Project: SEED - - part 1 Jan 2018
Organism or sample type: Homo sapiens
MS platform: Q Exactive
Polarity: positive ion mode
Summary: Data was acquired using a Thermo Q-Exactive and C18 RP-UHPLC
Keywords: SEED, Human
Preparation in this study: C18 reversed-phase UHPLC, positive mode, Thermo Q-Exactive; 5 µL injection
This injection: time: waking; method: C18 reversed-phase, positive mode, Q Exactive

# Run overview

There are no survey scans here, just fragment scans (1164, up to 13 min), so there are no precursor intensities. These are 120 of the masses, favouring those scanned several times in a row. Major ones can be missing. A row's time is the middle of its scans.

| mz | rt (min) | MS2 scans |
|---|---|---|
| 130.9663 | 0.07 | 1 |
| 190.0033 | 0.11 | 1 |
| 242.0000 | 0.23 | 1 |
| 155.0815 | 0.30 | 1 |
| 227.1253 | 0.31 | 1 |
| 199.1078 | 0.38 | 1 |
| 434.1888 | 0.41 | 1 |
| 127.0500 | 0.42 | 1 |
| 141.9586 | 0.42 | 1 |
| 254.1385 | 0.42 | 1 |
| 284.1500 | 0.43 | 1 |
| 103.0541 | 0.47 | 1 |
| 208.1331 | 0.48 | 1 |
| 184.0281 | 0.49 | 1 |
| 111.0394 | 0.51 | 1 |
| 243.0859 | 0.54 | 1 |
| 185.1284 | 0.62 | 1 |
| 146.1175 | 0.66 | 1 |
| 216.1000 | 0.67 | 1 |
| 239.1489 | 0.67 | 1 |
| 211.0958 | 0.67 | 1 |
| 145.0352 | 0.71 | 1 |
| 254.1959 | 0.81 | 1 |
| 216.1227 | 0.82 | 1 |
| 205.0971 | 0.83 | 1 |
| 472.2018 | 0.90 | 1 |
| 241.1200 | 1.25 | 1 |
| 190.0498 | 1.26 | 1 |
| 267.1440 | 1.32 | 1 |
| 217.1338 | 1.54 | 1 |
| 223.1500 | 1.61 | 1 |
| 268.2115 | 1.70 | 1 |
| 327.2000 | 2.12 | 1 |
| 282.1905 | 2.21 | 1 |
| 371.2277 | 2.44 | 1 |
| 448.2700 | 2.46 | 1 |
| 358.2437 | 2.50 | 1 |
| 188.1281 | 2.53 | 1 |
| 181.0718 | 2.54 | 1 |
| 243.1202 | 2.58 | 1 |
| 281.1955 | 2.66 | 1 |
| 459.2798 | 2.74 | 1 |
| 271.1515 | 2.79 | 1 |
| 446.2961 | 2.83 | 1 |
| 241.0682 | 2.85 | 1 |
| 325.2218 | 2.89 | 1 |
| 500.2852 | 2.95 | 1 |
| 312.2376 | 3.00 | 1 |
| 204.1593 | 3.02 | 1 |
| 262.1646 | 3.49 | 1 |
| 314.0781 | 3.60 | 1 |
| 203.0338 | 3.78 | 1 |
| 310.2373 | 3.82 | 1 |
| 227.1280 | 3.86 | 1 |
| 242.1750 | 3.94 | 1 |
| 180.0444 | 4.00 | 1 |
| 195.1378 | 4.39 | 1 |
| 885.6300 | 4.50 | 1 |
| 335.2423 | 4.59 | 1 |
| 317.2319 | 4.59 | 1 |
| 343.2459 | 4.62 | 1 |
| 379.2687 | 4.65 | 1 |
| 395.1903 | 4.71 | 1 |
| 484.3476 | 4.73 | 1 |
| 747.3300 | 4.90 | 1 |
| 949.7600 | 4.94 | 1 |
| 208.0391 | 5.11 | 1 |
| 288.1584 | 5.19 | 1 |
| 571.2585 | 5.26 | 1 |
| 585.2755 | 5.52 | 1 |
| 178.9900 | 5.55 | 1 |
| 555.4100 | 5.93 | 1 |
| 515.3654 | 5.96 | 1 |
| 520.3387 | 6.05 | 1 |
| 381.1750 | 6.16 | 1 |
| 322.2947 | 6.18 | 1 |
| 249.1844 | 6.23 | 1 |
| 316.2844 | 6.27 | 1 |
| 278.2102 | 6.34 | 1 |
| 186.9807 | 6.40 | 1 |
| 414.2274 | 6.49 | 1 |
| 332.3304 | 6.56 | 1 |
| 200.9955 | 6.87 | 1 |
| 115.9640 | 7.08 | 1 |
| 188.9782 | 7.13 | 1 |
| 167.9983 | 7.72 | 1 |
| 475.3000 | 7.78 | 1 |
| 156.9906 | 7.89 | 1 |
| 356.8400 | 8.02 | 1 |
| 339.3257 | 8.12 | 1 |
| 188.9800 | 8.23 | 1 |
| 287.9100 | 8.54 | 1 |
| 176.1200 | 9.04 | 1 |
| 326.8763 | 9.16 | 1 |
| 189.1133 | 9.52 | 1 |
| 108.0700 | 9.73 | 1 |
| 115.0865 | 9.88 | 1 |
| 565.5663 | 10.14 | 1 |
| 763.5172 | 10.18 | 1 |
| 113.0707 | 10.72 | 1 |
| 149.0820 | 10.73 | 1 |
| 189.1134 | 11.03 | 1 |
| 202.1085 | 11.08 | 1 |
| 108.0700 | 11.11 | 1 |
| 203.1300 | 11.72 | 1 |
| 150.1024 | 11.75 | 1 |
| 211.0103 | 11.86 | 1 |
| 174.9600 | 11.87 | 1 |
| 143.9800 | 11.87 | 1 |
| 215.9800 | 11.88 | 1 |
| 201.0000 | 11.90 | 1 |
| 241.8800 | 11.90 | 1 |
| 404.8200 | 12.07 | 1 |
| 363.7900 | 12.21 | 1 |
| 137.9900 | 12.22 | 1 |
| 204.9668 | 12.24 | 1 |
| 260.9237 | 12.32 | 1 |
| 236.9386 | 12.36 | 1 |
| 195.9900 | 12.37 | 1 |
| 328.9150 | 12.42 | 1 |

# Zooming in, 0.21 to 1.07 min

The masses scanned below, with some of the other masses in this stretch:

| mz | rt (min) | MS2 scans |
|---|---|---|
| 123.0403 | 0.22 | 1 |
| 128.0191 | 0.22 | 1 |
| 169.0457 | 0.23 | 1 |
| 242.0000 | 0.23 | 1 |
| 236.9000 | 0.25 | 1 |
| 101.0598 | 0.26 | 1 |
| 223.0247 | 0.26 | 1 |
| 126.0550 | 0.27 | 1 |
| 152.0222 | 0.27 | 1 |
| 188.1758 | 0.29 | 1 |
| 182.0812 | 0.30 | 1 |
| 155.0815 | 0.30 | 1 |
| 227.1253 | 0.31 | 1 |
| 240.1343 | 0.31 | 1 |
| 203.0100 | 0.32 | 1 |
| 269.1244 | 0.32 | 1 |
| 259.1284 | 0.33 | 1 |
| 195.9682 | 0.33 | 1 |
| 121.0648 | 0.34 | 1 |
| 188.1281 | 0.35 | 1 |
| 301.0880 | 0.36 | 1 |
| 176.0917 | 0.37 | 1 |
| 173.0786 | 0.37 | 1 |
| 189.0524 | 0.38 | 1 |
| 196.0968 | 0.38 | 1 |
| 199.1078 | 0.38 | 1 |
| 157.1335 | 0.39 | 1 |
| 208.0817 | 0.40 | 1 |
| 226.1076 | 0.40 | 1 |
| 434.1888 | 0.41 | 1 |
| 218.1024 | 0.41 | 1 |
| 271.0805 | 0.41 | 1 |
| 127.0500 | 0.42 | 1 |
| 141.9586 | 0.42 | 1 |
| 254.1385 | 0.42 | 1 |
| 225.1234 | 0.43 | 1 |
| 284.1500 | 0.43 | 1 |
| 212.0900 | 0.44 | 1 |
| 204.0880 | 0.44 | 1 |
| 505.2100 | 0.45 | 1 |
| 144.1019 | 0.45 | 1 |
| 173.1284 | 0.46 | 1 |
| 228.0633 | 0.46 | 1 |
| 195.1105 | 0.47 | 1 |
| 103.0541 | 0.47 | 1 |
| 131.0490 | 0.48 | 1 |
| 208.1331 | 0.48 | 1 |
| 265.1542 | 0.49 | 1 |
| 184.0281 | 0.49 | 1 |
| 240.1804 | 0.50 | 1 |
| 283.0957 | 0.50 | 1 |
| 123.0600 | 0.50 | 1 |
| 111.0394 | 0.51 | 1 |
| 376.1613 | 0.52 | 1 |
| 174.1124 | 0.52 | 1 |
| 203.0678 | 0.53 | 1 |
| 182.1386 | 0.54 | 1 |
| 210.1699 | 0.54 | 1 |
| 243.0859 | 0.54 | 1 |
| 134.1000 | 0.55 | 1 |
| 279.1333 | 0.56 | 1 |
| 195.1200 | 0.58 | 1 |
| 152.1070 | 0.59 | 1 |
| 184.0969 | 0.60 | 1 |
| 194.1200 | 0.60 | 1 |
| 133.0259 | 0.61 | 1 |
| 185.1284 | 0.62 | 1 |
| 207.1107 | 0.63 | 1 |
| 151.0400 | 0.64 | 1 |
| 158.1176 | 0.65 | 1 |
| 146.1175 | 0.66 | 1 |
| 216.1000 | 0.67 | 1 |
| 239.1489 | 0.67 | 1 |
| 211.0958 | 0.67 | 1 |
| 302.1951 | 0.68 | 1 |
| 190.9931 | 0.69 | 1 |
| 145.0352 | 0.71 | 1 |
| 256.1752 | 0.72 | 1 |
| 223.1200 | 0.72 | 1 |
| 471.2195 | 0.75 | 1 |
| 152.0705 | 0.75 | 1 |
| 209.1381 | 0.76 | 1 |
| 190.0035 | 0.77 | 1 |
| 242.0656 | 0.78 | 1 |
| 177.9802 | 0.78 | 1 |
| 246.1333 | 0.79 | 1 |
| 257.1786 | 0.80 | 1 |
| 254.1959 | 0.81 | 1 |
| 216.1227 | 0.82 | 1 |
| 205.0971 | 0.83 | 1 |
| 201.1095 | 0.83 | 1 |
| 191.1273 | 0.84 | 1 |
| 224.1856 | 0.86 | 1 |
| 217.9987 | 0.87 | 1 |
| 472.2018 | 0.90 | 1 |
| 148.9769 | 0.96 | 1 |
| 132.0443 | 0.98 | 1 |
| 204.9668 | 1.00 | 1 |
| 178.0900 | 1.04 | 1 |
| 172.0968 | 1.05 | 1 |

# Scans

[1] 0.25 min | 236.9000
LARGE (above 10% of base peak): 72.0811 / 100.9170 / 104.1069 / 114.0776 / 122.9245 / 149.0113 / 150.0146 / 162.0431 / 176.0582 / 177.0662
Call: No annotation.

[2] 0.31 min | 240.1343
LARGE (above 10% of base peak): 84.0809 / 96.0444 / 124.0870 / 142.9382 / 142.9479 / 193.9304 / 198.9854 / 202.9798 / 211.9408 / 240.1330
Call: Ion formula probably C11H18N3O3+. Some main peaks are unassigned, so the spectrum may be mixed.

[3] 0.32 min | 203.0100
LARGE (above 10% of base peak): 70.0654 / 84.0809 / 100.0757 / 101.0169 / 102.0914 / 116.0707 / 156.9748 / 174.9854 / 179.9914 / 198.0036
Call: Unknown.

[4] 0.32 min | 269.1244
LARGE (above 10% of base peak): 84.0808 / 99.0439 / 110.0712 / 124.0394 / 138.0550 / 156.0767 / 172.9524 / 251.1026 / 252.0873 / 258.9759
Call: Ion formula probably C11H17N4O4+. (p = 0.71).
Peaks: 156.0767: C6H10N3O2+; 138.0550: C7H8NO2+; 124.0394: C6H6NO2+; 110.0712: C5H8N3+; 99.0439: C5H7O2+; 84.0808: C5H10N+

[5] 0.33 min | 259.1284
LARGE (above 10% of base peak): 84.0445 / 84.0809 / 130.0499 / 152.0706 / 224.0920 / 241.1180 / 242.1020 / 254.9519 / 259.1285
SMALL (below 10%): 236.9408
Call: C11H19N2O5+; most likely C11H18N2O5 as [M+H]+. No structure assigned. (p = 0.82).
Peaks: 259.1285: C11H19N2O5+ precursor; 242.1020: C11H16NO5+ loss of NH3; 241.1180: C11H17N2O4+ loss of H2O; 224.0920: C11H14NO4+ loss of H2O + NH3; 152.0706: C8H10NO2+; 130.0499: C5H8NO3+; 84.0809: C5H10N+; 84.0445: C4H6NO+

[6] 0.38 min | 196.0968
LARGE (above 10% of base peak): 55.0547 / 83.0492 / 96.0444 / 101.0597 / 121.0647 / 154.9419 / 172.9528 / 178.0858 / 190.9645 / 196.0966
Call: The ion is C10H14NO3+. (p = 0.99).
Peaks: 196.0966: C10H14NO3+ precursor; 178.0858: C10H12NO2+ loss of H2O; 121.0647: C8H9O+ loss of C2H5NO2; 101.0597: C5H9O2+ loss of C5H5NO; 96.0444: C5H6NO+; 83.0492: C5H7O+; 55.0547: C4H7+

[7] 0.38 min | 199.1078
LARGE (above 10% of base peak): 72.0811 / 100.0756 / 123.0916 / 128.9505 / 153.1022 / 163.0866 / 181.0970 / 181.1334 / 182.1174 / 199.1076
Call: C9H15N2O3+; most likely C9H14N2O3 as [M+H]+. No structure assigned. (p = 0.72).
Peaks: 199.1076: C9H15N2O3+ precursor; 181.0970: C9H13N2O2+ loss of H2O; 163.0866: C9H11N2O+ loss of 2 H2O; 153.1022: C8H13N2O+ loss of CH2O2; 123.0916: C7H11N2+ loss of C2H4O3; 100.0756: C5H10NO+ loss of C4H5NO2; 72.0811: C4H10N+

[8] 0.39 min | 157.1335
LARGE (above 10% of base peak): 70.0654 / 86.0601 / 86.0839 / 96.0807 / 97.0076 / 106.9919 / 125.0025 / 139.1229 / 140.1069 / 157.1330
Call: C8H17N2O+; most likely C8H16N2O as [M+H]+. No structure assigned. (p = 0.80).
Peaks: 157.1330: C8H17N2O+ precursor; 140.1069: C8H14NO+ loss of NH3; 139.1229: C8H15N2+ loss of H2O; 96.0807: C6H10N+ loss of C2H7NO; 86.0601: C4H8NO+ loss of C4H9N; 70.0654: C4H8N+ loss of C4H9NO

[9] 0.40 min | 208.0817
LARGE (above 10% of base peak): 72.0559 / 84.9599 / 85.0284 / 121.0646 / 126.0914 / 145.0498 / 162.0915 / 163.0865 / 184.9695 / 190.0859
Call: Ion formula probably C7H14NO6+.

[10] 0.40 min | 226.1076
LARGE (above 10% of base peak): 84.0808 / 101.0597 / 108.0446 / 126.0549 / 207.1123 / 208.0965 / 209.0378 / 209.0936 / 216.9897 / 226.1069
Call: Ion formula probably C11H16NO4+. (p = 0.88).
Peaks: 226.1069: C11H16NO4+ precursor; 208.0965: C11H14NO3+ loss of H2O; 126.0549: C6H8NO2+; 108.0446: C6H6NO+; 101.0597: C5H9O2+; 84.0808: C5H10N+

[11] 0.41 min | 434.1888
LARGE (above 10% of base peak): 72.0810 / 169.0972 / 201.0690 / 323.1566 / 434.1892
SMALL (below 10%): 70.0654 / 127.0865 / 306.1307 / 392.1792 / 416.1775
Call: C17H32N5O4S2+; most likely C17H31N5O4S2 as [M+H]+. No structure assigned. (p = 0.87). Class: Carboxylic acids and derivatives.
Peaks: 434.1892: C17H32N5O4S2+ precursor; 416.1775: C17H30N5O3S2+ loss of H2O; 392.1792: C15H30N5O3S2+ loss of C2H2O; 323.1566: C12H27N4O2S2+; 306.1307: C12H24N3O2S2+; 169.0972: C8H13N2O2+; 127.0865: C6H11N2O+; 72.0810: C4H10N+; 70.0654: C4H8N+

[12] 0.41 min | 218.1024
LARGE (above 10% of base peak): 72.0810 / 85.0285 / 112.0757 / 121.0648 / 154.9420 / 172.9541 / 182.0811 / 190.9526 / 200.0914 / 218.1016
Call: C9H16NO5+; most likely C9H15NO5 as [M+H]+. No structure assigned. (p = 0.75).
Peaks: 218.1016: C9H16NO5+ precursor; 200.0914: C9H14NO4+ loss of H2O; 182.0811: C9H12NO3+ loss of 2 H2O; 121.0648: C8H9O+; 112.0757: C6H10NO+; 85.0285: C4H5O2+; 72.0810: C4H10N+

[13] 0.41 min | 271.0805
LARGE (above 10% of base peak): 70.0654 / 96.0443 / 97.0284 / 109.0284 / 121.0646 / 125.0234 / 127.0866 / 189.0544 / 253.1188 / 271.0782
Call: Mass differences fit C6H10O4 to 125.0234, C6H10O5 to 109.0284. By mass alone: 125.0234 C6H5O3+, 121.0646 C8H9O+, 109.0284 C6H5O2+, 97.0284 C5H5O2+, 96.0443 C5H6NO+, 70.0654 C4H8N+. Often a marker: 70.0654 (proline immonium); isomers are possible.

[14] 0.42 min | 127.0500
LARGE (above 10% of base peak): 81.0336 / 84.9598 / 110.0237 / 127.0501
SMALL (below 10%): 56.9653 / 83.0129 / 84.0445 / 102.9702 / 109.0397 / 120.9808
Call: Tentatively Thymine, Cc1cnc(O)nc1O (C5H6N2O2, [M+H]+).

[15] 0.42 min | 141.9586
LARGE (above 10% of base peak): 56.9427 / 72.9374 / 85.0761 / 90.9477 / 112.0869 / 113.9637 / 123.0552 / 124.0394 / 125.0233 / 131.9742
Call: Probably not a sample metabolite as such: iron adduct ion, FeC3H4NO2+. (p = 0.97)

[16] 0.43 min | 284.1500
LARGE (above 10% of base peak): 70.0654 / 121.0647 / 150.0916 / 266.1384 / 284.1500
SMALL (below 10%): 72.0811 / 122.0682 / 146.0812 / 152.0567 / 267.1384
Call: C14H22NO5+; most likely C14H21NO5 as [M+H]+. No structure assigned. (p = 0.87).
Peaks: 284.1500: C14H22NO5+ precursor; 266.1384: C14H20NO4+ loss of H2O; 150.0916: C9H12NO+; 146.0812: C6H12NO3+; 121.0647: C8H9O+; 72.0811: C4H10N+; 70.0654: C4H8N+

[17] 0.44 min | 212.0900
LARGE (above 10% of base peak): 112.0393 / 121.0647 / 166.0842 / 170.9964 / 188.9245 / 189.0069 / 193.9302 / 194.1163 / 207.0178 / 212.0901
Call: Mass differences fit CH2O2 to 166.0842. By mass alone: 121.0647 C8H9O+, 112.0393 C5H6NO2+.

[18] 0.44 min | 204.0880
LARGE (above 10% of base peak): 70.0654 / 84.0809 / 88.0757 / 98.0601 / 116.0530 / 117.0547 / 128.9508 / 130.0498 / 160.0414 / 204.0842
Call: C8H14NO5+; most likely C8H13NO5 as [M+H]+. No structure assigned. (p = 0.75).
Peaks: 204.0842: C8H14NO5+ precursor; 130.0498: C5H8NO3+ loss of C3H6O2; 117.0547: C5H9O3+ loss of C3H5NO2; 98.0601: C5H8NO+; 88.0757: C4H10NO+; 84.0809: C5H10N+; 70.0654: C4H8N+

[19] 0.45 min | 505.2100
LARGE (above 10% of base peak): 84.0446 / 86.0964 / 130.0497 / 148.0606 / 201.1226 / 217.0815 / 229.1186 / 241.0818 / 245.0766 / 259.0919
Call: By mass alone: 148.0606 C5H10NO4+, 130.0497 C5H8NO3+, 86.0964 C5H12N+, 84.0446 C4H6NO+. Often a marker: 86.0964 (leucine or isoleucine immonium); isomers are possible.

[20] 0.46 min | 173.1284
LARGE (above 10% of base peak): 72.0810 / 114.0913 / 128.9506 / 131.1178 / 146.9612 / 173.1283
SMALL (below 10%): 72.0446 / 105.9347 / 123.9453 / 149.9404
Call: Neutral formula C8H16N2O2 ([M+H]+); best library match N-(4-acetamidobutyl)acetamide, SMILES CC(=O)NCCCCNC(C)=O.
Peaks: 173.1283: C8H17N2O2+ precursor; 131.1178: C6H15N2O+ loss of C2H2O; 114.0913: C6H12NO+ from *CCCCNC(C)=O; 72.0810: C4H10N+; 72.0446: C3H6NO+

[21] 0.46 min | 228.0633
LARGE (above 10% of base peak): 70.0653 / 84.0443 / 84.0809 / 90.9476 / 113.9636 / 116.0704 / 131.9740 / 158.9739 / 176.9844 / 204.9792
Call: Ion formula probably C8H15KNO4+. This ion alone may not settle the call.

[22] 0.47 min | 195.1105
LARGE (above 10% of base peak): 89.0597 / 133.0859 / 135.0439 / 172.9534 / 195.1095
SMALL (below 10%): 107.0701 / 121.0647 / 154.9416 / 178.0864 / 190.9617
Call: Appears at about the same time as scan 20, and together they fit one molecule, C8H16N2O2, as [M+H]+ there and [M+Na]+ here. Without that clue: By mass alone: 133.0859 C6H13O3+, 89.0597 C4H9O2+. Often a marker: 133.0859 (polyethylene glycol unit), 89.0597 (polyethylene glycol unit); isomers are possible.

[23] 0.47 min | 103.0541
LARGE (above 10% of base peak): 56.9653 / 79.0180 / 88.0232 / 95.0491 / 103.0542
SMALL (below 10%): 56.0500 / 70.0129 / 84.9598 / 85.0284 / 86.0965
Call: No confident match or formula.

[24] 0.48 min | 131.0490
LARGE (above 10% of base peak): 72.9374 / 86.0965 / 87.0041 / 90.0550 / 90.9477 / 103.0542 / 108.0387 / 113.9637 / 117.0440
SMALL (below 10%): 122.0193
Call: Mass differences fit CO to 103.0542. By mass alone: 103.0542 C8H7+.

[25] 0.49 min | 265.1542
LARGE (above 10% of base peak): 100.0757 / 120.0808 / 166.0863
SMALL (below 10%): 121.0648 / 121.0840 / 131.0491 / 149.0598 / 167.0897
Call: Tentatively 2-(5-aminopentanoylamino)-3-phenylpropanoic acid, NCCCCC(=O)NC(Cc1ccccc1)C(=O)O or a related isomer (C14H20N2O3, [M+H]+). (p = 0.52).
Peaks: 166.0863: C9H12NO2+ loss of C5H9NO; 120.0808: C8H10N+; 100.0757: C5H10NO+
Possible structures for C14H20N2O3 [M+H]+ (probability): 2-(5-aminopentanoylamino)-3-phenylpropanoic acid, NCCCCC(=O)NC(Cc1ccccc1)C(=O)O, p=0.24; 2-(4-aminopentanoylamino)-3-phenylpropanoic acid, CC(N)CCC(=O)NC(Cc1ccccc1)C(=O)O, p=0.11; 2-[(4-amino-2-methylbutanoyl)amino]-3-phenylpropanoic acid, CC(CCN)C(=O)NC(Cc1ccccc1)C(=O)O, p=0.04; other, p=0.61

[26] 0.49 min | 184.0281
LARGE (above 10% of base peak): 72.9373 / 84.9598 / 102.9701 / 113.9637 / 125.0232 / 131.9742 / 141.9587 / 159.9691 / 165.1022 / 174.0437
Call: Likely inorganic or metal-containing ion. (p = 0.80)

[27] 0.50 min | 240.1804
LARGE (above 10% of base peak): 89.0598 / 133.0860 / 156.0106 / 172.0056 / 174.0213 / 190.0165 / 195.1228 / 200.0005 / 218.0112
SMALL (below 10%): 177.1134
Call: The ion is C10H26NO5+. A better scan would help confirm this. Some main peaks are unassigned, so the spectrum may be mixed.

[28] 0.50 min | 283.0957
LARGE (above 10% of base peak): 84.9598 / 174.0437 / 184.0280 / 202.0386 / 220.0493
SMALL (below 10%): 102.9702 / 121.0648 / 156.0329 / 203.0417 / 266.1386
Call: Probably not a sample metabolite as such: calcium adduct ion, CaC11H19N2O4+. (p = 0.77)

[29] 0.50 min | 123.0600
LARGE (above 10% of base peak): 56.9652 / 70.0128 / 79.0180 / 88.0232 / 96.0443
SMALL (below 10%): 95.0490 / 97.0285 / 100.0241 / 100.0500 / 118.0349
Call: Mass differences fit H2O + NH3 to 88.0232.

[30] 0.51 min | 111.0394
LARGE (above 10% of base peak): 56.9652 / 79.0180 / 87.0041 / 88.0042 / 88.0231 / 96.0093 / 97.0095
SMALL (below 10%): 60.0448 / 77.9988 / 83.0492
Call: No annotation.

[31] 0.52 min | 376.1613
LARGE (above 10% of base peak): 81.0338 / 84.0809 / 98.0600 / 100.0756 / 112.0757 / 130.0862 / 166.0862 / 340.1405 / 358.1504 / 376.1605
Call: Ion formula probably C16H26NO9+. (p = 0.84).
Peaks: 376.1605: C16H26NO9+ precursor; 358.1504: C16H24NO8+ loss of H2O; 166.0862: C9H12NO2+; 130.0862: C6H12NO2+; 112.0757: C6H10NO+; 100.0756: C5H10NO+; 98.0600: C5H8NO+; 84.0809: C5H10N+; 81.0338: C5H5O+

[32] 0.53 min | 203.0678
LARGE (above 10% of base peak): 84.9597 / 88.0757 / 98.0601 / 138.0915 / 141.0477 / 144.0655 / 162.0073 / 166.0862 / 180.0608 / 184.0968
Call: By mass alone: 144.0655 C6H10NO3+, 98.0601 C5H8NO+, 88.0757 C4H10NO+.

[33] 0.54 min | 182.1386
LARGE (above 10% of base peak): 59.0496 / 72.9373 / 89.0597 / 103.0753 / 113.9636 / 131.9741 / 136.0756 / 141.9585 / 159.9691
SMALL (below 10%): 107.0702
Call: C7H20NO4+; most likely C7H16O4 as [M+NH4]+. No structure assigned. Some main peaks are unassigned, so the spectrum may be mixed.

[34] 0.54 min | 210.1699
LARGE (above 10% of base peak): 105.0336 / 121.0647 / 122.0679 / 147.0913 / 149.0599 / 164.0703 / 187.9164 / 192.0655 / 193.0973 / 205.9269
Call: Ion formula probably C9H24NO4+. The call may need more than this one scan. Some main peaks are unassigned, so the spectrum may be mixed.

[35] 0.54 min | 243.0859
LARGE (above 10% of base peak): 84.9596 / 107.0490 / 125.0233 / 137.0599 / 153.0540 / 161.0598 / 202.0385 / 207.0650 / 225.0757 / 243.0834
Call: Mass differences fit H2O to 225.0757, 2 H2O to 207.0650. By mass alone: 137.0599 C8H9O2+, 125.0233 C6H5O3+, 107.0490 C7H7O+.

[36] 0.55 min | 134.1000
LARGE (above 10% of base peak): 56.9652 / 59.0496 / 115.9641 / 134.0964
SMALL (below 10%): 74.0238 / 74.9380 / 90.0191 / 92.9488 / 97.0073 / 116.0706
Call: Unassigned.

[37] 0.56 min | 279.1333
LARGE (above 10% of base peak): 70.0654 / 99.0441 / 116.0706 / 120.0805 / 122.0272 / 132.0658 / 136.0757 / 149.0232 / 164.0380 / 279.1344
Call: Tentatively tyrosyl-proline, NC(Cc1ccc(O)cc1)C(=O)N1CCCC1C(=O)O or a related isomer (C14H18N2O4, [M+H]+). (p = 0.68).
Peaks: 279.1344: C14H19N2O4+ precursor; 149.0232: C8H5O3+; 136.0757: C8H10NO+; 132.0658: C5H10NO3+; 120.0805: C8H10N+; 116.0706: C5H10NO2+; 99.0441: C5H7O2+; 70.0654: C4H8N+
Possible structures for C14H18N2O4 [M+H]+ (probability): tyrosyl-proline, NC(Cc1ccc(O)cc1)C(=O)N1CCCC1C(=O)O, p=0.31; NC(Cc1ccccc1)C(=O)N1CC(O)CC1C(=O)O, p=0.12; other, p=0.57

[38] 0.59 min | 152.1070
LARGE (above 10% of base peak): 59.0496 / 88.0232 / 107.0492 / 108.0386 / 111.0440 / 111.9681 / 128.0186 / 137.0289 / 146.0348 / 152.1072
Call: Ion formula probably C9H14NO+. Some main peaks are unassigned, so the spectrum may be mixed.

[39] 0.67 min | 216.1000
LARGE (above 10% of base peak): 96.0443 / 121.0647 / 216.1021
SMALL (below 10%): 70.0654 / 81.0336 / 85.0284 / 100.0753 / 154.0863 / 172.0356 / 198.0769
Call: By mass alone: 121.0647 C8H9O+, 96.0443 C5H6NO+.

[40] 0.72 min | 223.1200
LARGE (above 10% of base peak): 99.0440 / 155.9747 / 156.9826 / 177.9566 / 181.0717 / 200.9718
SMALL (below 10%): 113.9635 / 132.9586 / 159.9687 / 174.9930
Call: No annotation.

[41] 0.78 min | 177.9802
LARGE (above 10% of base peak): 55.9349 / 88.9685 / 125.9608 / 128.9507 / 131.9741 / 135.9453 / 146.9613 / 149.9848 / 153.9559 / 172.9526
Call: Likely inorganic or metal-containing ion. (p = 0.80)

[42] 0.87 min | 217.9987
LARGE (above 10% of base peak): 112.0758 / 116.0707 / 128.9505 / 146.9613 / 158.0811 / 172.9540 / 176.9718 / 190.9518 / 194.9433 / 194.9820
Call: Likely inorganic or metal-containing ion. A better scan would help confirm this. (p = 0.78)

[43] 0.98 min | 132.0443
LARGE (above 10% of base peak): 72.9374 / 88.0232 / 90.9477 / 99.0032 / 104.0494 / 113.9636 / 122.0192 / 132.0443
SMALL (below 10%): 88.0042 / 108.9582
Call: Ion formula probably C8H6NO+. The call may need more than this one scan.

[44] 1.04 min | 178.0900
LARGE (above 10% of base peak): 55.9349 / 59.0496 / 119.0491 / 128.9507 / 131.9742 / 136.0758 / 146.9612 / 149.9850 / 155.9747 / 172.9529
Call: By mass alone: 59.0496 C3H7O+.

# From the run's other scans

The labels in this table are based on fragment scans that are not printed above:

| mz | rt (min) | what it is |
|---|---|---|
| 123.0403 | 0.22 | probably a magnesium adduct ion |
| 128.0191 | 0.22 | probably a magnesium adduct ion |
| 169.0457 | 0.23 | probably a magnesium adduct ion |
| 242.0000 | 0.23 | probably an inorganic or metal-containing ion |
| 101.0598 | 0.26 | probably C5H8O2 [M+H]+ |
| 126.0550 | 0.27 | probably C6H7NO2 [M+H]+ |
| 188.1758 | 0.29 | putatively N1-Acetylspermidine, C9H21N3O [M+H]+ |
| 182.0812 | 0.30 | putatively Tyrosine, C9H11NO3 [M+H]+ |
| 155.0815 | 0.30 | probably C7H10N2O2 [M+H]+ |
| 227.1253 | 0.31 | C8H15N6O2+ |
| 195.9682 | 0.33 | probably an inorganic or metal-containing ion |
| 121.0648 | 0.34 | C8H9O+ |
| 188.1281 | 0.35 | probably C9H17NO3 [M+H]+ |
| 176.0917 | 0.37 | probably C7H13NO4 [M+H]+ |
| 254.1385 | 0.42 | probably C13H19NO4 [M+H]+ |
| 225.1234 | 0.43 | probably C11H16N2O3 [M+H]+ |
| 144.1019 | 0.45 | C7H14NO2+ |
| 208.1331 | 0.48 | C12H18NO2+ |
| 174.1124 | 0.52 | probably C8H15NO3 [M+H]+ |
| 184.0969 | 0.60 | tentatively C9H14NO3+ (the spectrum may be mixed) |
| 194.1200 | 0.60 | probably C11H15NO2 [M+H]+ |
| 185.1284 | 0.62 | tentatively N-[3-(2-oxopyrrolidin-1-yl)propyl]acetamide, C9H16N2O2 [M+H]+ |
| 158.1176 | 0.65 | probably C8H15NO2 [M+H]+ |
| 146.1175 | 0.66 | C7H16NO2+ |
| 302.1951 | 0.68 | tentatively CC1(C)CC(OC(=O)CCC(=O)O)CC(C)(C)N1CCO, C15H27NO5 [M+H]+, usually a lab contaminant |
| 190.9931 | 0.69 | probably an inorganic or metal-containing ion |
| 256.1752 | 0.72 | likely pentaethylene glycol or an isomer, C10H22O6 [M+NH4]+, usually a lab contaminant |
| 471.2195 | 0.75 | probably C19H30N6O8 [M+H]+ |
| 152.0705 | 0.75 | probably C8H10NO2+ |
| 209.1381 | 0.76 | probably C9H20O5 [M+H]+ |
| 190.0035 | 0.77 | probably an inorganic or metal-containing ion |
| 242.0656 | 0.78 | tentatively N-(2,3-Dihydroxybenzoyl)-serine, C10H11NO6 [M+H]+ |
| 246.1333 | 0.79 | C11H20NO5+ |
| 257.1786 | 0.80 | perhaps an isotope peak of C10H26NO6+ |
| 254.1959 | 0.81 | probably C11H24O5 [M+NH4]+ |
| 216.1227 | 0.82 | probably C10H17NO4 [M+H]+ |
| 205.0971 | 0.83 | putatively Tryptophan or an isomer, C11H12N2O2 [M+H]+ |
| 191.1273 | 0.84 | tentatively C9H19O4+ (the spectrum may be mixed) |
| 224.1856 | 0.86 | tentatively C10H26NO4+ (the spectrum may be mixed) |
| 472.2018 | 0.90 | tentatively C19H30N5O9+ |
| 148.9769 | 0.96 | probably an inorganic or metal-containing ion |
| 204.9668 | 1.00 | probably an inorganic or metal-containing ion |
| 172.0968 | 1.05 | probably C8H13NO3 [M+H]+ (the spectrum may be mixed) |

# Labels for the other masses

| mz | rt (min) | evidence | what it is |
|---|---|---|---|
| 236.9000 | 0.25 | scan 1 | unassigned |
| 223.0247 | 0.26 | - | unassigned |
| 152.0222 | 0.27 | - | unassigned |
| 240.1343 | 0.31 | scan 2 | tentatively C11H18N3O3+ (the spectrum may be mixed) |
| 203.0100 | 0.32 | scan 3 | unassigned |
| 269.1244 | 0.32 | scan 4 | tentatively C11H17N4O4+ |
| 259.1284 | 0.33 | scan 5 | probably C11H18N2O5 [M+H]+ |
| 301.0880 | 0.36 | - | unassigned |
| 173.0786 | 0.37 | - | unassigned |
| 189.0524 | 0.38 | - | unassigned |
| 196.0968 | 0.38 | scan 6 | C10H14NO3+ |
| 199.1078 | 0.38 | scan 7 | probably C9H14N2O3 [M+H]+ |
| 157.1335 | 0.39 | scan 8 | probably C8H16N2O [M+H]+ |
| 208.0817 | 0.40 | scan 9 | tentatively C7H14NO6+ |
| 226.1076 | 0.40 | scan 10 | tentatively C11H16NO4+ |
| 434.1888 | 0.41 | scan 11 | probably C17H31N5O4S2 [M+H]+ |
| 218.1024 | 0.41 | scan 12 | probably C9H15NO5 [M+H]+ |
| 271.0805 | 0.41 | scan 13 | unassigned |
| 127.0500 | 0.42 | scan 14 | tentatively Thymine, C5H6N2O2 [M+H]+ |
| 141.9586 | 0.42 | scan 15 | probably an iron adduct ion |
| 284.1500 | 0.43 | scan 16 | probably C14H21NO5 [M+H]+ |
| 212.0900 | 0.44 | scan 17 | unassigned |
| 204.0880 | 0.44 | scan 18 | probably C8H13NO5 [M+H]+ |
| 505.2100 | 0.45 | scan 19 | unassigned |
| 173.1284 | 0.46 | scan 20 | putatively N-(4-acetamidobutyl)acetamide, C8H16N2O2 [M+H]+ |
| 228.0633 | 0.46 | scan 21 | tentatively C8H15KNO4+ |
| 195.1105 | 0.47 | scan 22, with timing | probably [M+Na]+ of the molecule that gives 173.1284 (putatively N-(4-acetamidobutyl)acetamide) |
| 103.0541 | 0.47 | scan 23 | unassigned |
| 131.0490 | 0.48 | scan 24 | unassigned |
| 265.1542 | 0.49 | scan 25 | tentatively 2-(5-aminopentanoylamino)-3-phenylpropanoic acid or an isomer, C14H20N2O3 [M+H]+ |
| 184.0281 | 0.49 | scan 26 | probably an inorganic or metal-containing ion |
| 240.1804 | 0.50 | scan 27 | probably C10H26NO5+ (the spectrum may be mixed) |
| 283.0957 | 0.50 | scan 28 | probably a calcium adduct ion |
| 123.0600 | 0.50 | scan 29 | unassigned |
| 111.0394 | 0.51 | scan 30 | unassigned |
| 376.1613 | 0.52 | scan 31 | tentatively C16H26NO9+ |
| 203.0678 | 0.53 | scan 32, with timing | probably [M+K]+ of the molecule that gives 182.1386 (C7H16O4) |
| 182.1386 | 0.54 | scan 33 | probably C7H16O4 [M+NH4]+ (the spectrum may be mixed) |
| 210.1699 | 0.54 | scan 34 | tentatively C9H24NO4+ (the spectrum may be mixed) |
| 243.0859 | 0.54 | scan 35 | unassigned |
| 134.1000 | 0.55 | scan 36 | unassigned |
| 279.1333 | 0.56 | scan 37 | tentatively tyrosyl-proline or an isomer, C14H18N2O4 [M+H]+ |
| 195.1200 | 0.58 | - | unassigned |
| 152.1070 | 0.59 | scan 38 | tentatively C9H14NO+ (the spectrum may be mixed) |
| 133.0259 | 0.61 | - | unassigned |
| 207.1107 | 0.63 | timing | probably [M+Na]+ of the molecule that gives 185.1284 (tentatively N-[3-(2-oxopyrrolidin-1-yl)propyl]acetamide) |
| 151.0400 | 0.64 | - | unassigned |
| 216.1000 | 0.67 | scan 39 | unassigned |
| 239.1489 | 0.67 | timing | probably [M+H]+ of the molecule that gives 256.1752 (likely pentaethylene glycol or an isomer), usually a lab contaminant |
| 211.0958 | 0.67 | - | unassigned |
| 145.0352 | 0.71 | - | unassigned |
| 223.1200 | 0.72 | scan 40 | unassigned |
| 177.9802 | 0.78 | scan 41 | probably an inorganic or metal-containing ion |
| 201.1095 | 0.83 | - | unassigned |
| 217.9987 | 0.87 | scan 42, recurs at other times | probably an inorganic or metal-containing ion (perhaps background, or a peak's tail) |
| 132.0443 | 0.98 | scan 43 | tentatively C8H6NO+ |
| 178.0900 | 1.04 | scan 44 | unassigned |

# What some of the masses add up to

- At 0.46 min, 2 masses probably come from one molecule, putatively N-(4-acetamidobutyl)acetamide (C8H16N2O2): 173.1284 [M+H]+ and 195.1105 [M+Na]+.
- At 0.54 min, 2 masses probably come from one molecule, C7H16O4: 182.1386 [M+NH4]+ and 203.0678 [M+K]+.
- At 0.62 min, 2 masses probably come from one molecule, tentatively N-[3-(2-oxopyrrolidin-1-yl)propyl]acetamide (C9H16N2O2): 185.1284 [M+H]+ and 207.1107 [M+Na]+.
- At 0.72 min, 2 masses probably come from one molecule, likely pentaethylene glycol or an isomer (C10H22O6), usually a lab contaminant: 256.1752 [M+NH4]+ and 239.1489 [M+H]+.